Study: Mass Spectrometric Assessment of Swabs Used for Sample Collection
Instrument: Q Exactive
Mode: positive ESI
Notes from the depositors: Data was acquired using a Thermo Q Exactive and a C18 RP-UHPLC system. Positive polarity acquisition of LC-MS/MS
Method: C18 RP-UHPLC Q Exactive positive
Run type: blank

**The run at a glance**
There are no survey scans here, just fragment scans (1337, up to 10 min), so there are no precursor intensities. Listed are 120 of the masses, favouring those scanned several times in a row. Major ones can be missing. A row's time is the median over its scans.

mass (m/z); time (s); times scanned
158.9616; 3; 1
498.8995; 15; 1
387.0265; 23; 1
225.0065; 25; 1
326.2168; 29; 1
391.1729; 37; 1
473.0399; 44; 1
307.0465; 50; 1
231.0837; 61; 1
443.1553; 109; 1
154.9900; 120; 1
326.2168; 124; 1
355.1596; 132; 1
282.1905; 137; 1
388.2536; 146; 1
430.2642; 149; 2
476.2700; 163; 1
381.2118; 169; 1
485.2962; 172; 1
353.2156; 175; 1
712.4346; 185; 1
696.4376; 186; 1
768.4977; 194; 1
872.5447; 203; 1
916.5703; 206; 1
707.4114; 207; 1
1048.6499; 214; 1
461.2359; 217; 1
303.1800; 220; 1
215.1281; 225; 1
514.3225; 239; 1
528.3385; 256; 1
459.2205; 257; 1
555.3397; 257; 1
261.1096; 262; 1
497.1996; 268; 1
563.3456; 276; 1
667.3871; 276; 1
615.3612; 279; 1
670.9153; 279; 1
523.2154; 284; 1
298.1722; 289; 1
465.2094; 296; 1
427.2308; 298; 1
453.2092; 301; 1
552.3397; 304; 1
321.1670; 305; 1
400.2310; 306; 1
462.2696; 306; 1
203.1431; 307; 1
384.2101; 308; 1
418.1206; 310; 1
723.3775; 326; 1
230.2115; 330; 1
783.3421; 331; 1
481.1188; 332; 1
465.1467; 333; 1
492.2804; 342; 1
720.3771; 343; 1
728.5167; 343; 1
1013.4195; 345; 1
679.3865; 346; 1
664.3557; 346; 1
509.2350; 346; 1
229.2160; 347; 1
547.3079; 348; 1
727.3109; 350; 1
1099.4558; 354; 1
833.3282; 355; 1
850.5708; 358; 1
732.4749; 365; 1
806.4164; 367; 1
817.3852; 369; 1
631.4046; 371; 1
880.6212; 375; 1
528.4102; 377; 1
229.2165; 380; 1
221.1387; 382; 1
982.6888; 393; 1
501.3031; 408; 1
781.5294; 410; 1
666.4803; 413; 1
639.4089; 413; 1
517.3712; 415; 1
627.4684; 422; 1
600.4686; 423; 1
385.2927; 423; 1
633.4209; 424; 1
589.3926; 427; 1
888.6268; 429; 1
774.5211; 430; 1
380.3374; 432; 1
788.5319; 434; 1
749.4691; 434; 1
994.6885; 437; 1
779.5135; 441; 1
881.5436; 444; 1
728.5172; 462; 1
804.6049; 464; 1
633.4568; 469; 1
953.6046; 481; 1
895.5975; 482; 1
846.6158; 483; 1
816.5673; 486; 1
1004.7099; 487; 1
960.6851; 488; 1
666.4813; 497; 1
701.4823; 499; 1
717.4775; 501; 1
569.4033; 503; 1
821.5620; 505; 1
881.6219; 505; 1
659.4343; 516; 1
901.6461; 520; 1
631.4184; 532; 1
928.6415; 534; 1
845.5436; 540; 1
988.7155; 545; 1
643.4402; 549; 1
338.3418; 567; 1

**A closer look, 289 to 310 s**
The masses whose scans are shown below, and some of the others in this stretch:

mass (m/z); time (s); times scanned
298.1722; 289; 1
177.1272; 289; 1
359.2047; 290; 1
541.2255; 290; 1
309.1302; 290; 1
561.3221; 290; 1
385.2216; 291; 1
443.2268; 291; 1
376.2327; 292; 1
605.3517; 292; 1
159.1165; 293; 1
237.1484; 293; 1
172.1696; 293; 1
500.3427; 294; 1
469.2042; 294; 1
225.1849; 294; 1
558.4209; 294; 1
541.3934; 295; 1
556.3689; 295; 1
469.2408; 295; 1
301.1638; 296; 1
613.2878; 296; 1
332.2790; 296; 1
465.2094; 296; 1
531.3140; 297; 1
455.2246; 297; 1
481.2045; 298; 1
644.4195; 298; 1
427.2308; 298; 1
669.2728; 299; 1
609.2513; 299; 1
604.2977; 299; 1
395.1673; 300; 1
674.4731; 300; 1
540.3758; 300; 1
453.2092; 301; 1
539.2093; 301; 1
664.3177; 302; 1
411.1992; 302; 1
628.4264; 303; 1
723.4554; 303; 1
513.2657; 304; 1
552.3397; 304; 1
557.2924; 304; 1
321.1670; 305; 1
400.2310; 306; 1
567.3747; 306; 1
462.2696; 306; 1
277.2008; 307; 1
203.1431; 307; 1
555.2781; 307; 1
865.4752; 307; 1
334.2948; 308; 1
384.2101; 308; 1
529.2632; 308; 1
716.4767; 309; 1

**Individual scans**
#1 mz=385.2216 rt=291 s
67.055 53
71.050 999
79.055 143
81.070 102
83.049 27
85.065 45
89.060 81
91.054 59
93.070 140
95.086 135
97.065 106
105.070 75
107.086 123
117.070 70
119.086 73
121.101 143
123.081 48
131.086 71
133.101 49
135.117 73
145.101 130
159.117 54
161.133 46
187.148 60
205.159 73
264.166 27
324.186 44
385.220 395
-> Best ion formula, uncertain: C20H33O7+. This ion alone may not settle the call. (p = 0.61)

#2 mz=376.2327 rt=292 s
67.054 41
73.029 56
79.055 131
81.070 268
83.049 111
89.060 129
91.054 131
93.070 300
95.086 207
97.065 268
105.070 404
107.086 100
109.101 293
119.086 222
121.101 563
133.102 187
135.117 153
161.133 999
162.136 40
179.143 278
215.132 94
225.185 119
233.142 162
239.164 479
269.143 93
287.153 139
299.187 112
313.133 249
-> Ion C18H34NO7+, likely [M+NH4]+ of C18H30O7; structure open. (p = 0.96)

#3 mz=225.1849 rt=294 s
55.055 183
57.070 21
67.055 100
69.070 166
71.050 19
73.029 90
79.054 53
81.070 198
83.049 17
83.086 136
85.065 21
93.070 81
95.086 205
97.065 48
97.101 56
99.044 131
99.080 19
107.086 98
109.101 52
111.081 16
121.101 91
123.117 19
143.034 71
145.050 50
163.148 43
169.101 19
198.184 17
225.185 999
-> Assigned product ions: 95.086 C7H11+, 81.070 C6H9+, 69.070 C5H9+, 55.055 C4H7+. The ion is C14H25O2+. (p = 1.00)

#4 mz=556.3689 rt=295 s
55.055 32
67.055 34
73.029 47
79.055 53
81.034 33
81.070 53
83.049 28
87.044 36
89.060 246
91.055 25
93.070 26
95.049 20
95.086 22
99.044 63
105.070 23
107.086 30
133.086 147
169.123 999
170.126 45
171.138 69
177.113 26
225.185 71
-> Ion C26H54NO11+, likely [M+NH4]+ of C26H50O11; structure open. (p = 0.94).
Possible structures for C26H50O11 [M+NH4]+ (probability):
- 0.10 C=CCCCCCC(=O)OCCOCCOCCOCCOCCOCCOCCOCCOCCO (in silico)
- 0.90 not listed

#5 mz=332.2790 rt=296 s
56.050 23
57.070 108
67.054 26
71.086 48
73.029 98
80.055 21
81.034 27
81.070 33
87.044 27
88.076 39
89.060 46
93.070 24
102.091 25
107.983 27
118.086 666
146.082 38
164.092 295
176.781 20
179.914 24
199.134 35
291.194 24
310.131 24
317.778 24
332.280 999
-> Fragment formulas: 164.092 C6H14NO4+, 118.086 C5H12NO2+, 88.076 C4H10NO+, 73.029 C3H5O2+, 71.086 C5H11+, 57.070 C4H9+. The ion is C18H38NO4+. (p = 0.99)

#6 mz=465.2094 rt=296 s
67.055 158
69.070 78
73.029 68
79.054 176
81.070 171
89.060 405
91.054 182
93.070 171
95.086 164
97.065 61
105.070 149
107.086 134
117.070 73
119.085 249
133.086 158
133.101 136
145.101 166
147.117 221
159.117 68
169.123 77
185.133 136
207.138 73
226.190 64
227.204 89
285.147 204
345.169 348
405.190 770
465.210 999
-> Fragments: 119.085 C9H11+, 89.060 C4H9O2+. Ion C22H34NaO9+, likely [M+Na]+ of C22H34O9; structure open. (p = 0.95)

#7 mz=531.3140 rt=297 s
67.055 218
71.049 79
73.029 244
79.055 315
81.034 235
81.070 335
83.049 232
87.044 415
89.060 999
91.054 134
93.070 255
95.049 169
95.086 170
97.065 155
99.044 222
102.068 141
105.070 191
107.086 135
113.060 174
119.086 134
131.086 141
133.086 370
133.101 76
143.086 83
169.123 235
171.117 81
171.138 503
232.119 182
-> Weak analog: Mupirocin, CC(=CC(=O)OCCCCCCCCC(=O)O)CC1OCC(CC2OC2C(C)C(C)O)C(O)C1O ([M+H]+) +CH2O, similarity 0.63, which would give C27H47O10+. Formula candidates: C27H47O10+ 0.12. Low-mass fragments fit 171.138 C10H19O2+, 89.060 C4H9O2+, 87.044 C4H7O2+, 81.070 C6H9+, 79.055 C6H7+. Commonly read as 89.060 (polyethylene glycol unit), though other structures fit.

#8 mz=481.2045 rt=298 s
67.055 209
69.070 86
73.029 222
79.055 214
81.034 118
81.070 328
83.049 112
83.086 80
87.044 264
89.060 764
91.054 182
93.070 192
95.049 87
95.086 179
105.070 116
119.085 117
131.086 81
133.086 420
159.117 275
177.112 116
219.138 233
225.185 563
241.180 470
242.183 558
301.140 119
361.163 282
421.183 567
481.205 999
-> Assigned ions: 421.183 C20H30NaO8+, 361.163 C18H26NaO6+, 241.180 C14H25O3+, 225.185 C14H25O2+, 89.060 C4H9O2+, 81.070 C6H9+. Ion C22H34NaO10+, likely [M+Na]+ of C22H34O10; structure open. (p = 0.92)

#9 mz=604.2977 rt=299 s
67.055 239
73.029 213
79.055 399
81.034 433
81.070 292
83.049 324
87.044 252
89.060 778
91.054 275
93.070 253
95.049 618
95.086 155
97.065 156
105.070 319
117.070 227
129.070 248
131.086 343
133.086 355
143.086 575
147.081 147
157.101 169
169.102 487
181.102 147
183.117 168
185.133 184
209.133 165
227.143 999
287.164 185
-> Ion C28H46NO13+, likely [M+NH4]+ of C28H42O13; structure open. (p = 0.95)

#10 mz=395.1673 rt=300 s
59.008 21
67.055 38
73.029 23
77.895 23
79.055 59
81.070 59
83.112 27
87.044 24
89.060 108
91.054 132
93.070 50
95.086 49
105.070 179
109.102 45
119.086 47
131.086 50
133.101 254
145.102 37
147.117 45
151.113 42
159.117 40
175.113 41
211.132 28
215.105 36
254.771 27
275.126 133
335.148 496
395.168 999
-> Assigned ions: 335.148 C16H24NaO6+, 275.126 C14H20NaO4+, 105.070 C8H9+, 91.054 C7H7+. Ion C18H28NaO8+, likely [M+Na]+ of C18H28O8; structure open. (p = 0.95). Class: Carboxylic acids and derivatives.
Possible structures for C18H28O8 [M+Na]+ (probability):
- 0.19 [2,4,5-tris(acetyloxymethyl)cyclohexyl]methyl acetate, CC(=O)OCC1CC(COC(C)=O)C(COC(C)=O)CC1COC(C)=O
- 0.03 CC(=O)OC(C)CC(CC(CC1CCCC(=O)O1)OC(C)=O)OC(C)=O (in silico)
- 0.78 not listed

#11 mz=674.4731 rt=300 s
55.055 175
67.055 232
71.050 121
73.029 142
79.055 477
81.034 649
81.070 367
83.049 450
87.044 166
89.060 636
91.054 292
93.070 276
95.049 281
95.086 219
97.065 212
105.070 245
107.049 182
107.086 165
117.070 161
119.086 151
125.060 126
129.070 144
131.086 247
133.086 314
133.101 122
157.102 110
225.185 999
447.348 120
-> Formula candidates: C36H69NO8P+ 0.16. Low-mass fragments fit 89.060 C4H9O2+, 83.049 C5H7O+, 81.070 C6H9+, 81.034 C5H5O+, 79.055 C6H7+. Commonly read as 89.060 (polyethylene glycol unit), though other structures fit.

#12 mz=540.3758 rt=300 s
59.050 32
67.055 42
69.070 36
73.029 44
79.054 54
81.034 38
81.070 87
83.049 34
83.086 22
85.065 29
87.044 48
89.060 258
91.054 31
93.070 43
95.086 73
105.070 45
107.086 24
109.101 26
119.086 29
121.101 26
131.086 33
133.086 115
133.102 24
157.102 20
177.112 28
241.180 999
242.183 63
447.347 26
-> Assigned ions: 241.180 C14H25O3+, 89.060 C4H9O2+, 81.070 C6H9+. Ion C26H54NO10+, likely [M+NH4]+ of C26H50O10; structure open. (p = 0.96)

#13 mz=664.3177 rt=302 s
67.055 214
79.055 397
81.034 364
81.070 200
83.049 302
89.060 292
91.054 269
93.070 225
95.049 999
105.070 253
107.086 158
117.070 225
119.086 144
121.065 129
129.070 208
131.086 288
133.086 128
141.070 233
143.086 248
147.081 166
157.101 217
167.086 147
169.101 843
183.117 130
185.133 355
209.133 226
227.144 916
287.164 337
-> Assigned product ions: 227.144 C16H19O+, 169.101 C13H13+, 95.049 C6H7O+. Ion C30H50NO15+, likely [M+NH4]+ of C30H46O15; structure open. (p = 0.90)

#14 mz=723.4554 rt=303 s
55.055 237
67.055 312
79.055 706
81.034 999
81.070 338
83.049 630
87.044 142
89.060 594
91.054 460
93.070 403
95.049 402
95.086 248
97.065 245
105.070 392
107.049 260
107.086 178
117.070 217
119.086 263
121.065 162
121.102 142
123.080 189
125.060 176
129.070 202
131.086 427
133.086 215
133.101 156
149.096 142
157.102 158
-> Formula candidates: C36H67O14+ 0.12. Low-mass fragments fit 91.054 C7H7+, 89.060 C4H9O2+, 83.049 C5H7O+, 81.034 C5H5O+, 79.055 C6H7+. Commonly read as 91.054 (benzyl or tropylium), 89.060 (polyethylene glycol unit), though other structures fit.

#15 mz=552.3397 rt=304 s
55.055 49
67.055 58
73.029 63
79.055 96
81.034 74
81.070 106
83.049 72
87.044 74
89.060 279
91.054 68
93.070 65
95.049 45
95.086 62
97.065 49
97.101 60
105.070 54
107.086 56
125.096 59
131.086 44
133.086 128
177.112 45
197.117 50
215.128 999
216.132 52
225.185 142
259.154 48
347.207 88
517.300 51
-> Ion C26H50NO11+, likely [M+NH4]+ of C26H46O11; structure open. (p = 0.96).
Possible structures for C26H46O11 [M+NH4]+ (probability):
- 0.13 O=C(O)CCCCCCCC(=O)OCCOCCOCCOCCOC(=O)CCCCCCCC(=O)O (in silico)
- 0.87 not listed

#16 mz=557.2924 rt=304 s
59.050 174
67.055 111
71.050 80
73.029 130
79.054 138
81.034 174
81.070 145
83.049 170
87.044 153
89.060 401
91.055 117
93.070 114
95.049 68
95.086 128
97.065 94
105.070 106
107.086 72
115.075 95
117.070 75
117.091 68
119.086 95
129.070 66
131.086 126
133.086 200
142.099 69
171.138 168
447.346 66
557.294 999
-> Ion C26H46NaO11+, likely [M+Na]+ of C26H46O11; structure open. This ion alone may not settle the call. (p = 0.90)

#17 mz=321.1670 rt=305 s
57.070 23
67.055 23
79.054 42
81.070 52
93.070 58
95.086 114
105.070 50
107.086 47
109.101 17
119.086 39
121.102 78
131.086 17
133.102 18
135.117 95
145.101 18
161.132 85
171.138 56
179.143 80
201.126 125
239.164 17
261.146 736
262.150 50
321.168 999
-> Fragment formulas: 261.146 C14H22NaO3+, 201.126 C12H18NaO+, 179.143 C12H19O+, 161.132 C12H17+, 135.117 C10H15+, 95.086 C7H11+. Ion C16H26NaO5+, likely [M+Na]+ of C16H26O5; structure open. (p = 0.93)

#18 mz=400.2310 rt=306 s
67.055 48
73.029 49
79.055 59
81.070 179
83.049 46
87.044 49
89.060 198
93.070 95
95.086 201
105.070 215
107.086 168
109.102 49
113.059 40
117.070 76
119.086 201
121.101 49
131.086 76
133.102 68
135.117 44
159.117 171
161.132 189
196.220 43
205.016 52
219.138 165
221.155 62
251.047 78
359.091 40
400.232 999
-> Formula candidates: C24H34NO2S+ 0.23; C18H35NNaO7+ 0.09. Low-mass fragments fit 161.132 C12H17+, 119.086 C9H11+, 105.070 C8H9+, 95.086 C7H11+, 89.060 C4H9O2+. Commonly read as 89.060 (polyethylene glycol unit), though other structures fit.

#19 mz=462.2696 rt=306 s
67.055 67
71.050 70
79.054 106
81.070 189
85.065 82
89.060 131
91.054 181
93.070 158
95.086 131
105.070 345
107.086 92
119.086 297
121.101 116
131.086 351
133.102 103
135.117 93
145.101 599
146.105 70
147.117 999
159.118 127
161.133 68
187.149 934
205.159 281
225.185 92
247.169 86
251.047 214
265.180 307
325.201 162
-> Ion C22H40NO9+, likely [M+NH4]+ of C22H36O9; structure open. (p = 0.98) Class: Carboxylic acids and derivatives.

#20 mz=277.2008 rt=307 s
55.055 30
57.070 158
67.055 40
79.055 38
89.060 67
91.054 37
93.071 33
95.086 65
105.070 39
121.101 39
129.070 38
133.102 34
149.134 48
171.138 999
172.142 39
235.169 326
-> Ion C14H29O5+, likely [M+H]+ of C14H28O5; structure open. (p = 0.97). Class: Fatty Acyls.
Possible structures for C14H28O5 [M+H]+ (probability):
- 0.34 2-[2-(2-hydroxyethoxy)ethoxy]ethyl octanoate, CCCCCCCC(=O)OCCOCCOCCO
- 0.04 2-[2-(2-hydroxyethoxy)ethoxy]ethyl 2-ethylhexanoate, CCCCC(CC)C(=O)OCCOCCOCCO
- 0.62 not listed

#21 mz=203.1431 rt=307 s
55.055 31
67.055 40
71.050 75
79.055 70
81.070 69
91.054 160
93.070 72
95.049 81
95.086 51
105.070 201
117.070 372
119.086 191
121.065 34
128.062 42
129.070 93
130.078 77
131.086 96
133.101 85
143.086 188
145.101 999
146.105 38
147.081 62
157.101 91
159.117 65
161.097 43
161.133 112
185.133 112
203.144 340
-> The ion is C14H19O+. (p = 1.00)

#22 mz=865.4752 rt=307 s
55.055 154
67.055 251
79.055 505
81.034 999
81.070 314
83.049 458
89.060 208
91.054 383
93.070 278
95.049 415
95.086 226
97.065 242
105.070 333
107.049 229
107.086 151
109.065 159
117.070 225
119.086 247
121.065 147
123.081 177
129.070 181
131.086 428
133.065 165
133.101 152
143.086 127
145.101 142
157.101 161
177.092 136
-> Low-mass fragments fit 131.086 C10H11+, 95.049 C6H7O+, 83.049 C5H7O+, 81.034 C5H5O+, 79.055 C6H7+.

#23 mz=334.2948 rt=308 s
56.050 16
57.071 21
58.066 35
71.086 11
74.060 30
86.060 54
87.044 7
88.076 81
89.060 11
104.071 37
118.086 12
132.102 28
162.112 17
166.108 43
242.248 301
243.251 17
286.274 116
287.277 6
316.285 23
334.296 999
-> The ion is C18H40NO4+. (p = 0.99) Class: Organonitrogen compounds.

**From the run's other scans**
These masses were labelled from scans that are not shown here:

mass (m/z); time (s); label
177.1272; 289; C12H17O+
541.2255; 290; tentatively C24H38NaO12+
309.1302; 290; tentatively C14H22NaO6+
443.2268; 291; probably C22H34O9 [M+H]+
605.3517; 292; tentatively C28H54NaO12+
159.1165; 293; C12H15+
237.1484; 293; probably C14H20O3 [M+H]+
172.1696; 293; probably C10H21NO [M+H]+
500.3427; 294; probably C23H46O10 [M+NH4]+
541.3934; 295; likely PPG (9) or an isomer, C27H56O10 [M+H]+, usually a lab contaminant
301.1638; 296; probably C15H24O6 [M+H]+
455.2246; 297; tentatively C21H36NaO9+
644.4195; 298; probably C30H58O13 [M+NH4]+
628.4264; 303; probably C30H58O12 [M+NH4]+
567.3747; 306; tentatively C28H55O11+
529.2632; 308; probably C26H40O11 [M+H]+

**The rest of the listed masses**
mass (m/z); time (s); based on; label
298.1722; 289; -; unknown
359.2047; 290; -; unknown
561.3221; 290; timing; probably [M+Na]+ of the molecule that gives 556.3689 (C26H50O11)
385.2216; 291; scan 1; tentatively C20H33O7+
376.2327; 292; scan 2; probably C18H30O7 [M+NH4]+
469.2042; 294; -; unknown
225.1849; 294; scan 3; C14H25O2+
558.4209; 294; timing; probably [M+NH4]+ of the molecule that gives 541.3934 (likely PPG (9) or an isomer), usually a lab contaminant
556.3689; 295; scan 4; probably C26H50O11 [M+NH4]+
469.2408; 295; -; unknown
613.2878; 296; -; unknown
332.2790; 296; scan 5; C18H38NO4+
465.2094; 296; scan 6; probably C22H34O9 [M+Na]+
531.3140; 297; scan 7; unknown
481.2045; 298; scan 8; probably C22H34O10 [M+Na]+
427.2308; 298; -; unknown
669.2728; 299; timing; probably [M+Na]+ of the molecule that gives 664.3177 (C30H46O15)
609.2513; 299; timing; probably [M+Na]+ of the molecule that gives 604.2977 (C28H42O13)
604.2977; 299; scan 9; probably C28H42O13 [M+NH4]+
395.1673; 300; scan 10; probably C18H28O8 [M+Na]+
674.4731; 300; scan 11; unknown
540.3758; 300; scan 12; probably C26H50O10 [M+NH4]+
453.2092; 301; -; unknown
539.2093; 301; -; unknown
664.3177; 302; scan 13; probably C30H46O15 [M+NH4]+
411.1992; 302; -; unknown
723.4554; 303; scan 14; unknown
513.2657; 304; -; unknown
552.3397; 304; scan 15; probably C26H46O11 [M+NH4]+
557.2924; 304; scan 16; probably C26H46O11 [M+Na]+
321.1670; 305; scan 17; probably C16H26O5 [M+Na]+
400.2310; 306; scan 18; unknown
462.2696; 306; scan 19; probably C22H36O9 [M+NH4]+
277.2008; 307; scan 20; probably C14H28O5 [M+H]+
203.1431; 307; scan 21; C14H19O+
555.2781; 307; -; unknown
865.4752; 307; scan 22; unknown
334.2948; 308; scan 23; C18H40NO4+
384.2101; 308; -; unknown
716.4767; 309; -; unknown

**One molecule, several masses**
- At 295 s, 2 masses probably come from one molecule, likely PPG (9) or an isomer (C27H56O10), usually a lab contaminant: 541.3934 [M+H]+ and 558.4209 [M+NH4]+.
- At 295 s, 2 masses probably come from one molecule, C26H50O11: 556.3689 [M+NH4]+ and 561.3221 [M+Na]+.
- At 299 s, 2 masses probably come from one molecule, C28H42O13: 604.2977 [M+NH4]+ and 609.2513 [M+Na]+.
- At 302 s, 2 masses probably come from one molecule, C30H46O15: 664.3177 [M+NH4]+ and 669.2728 [M+Na]+.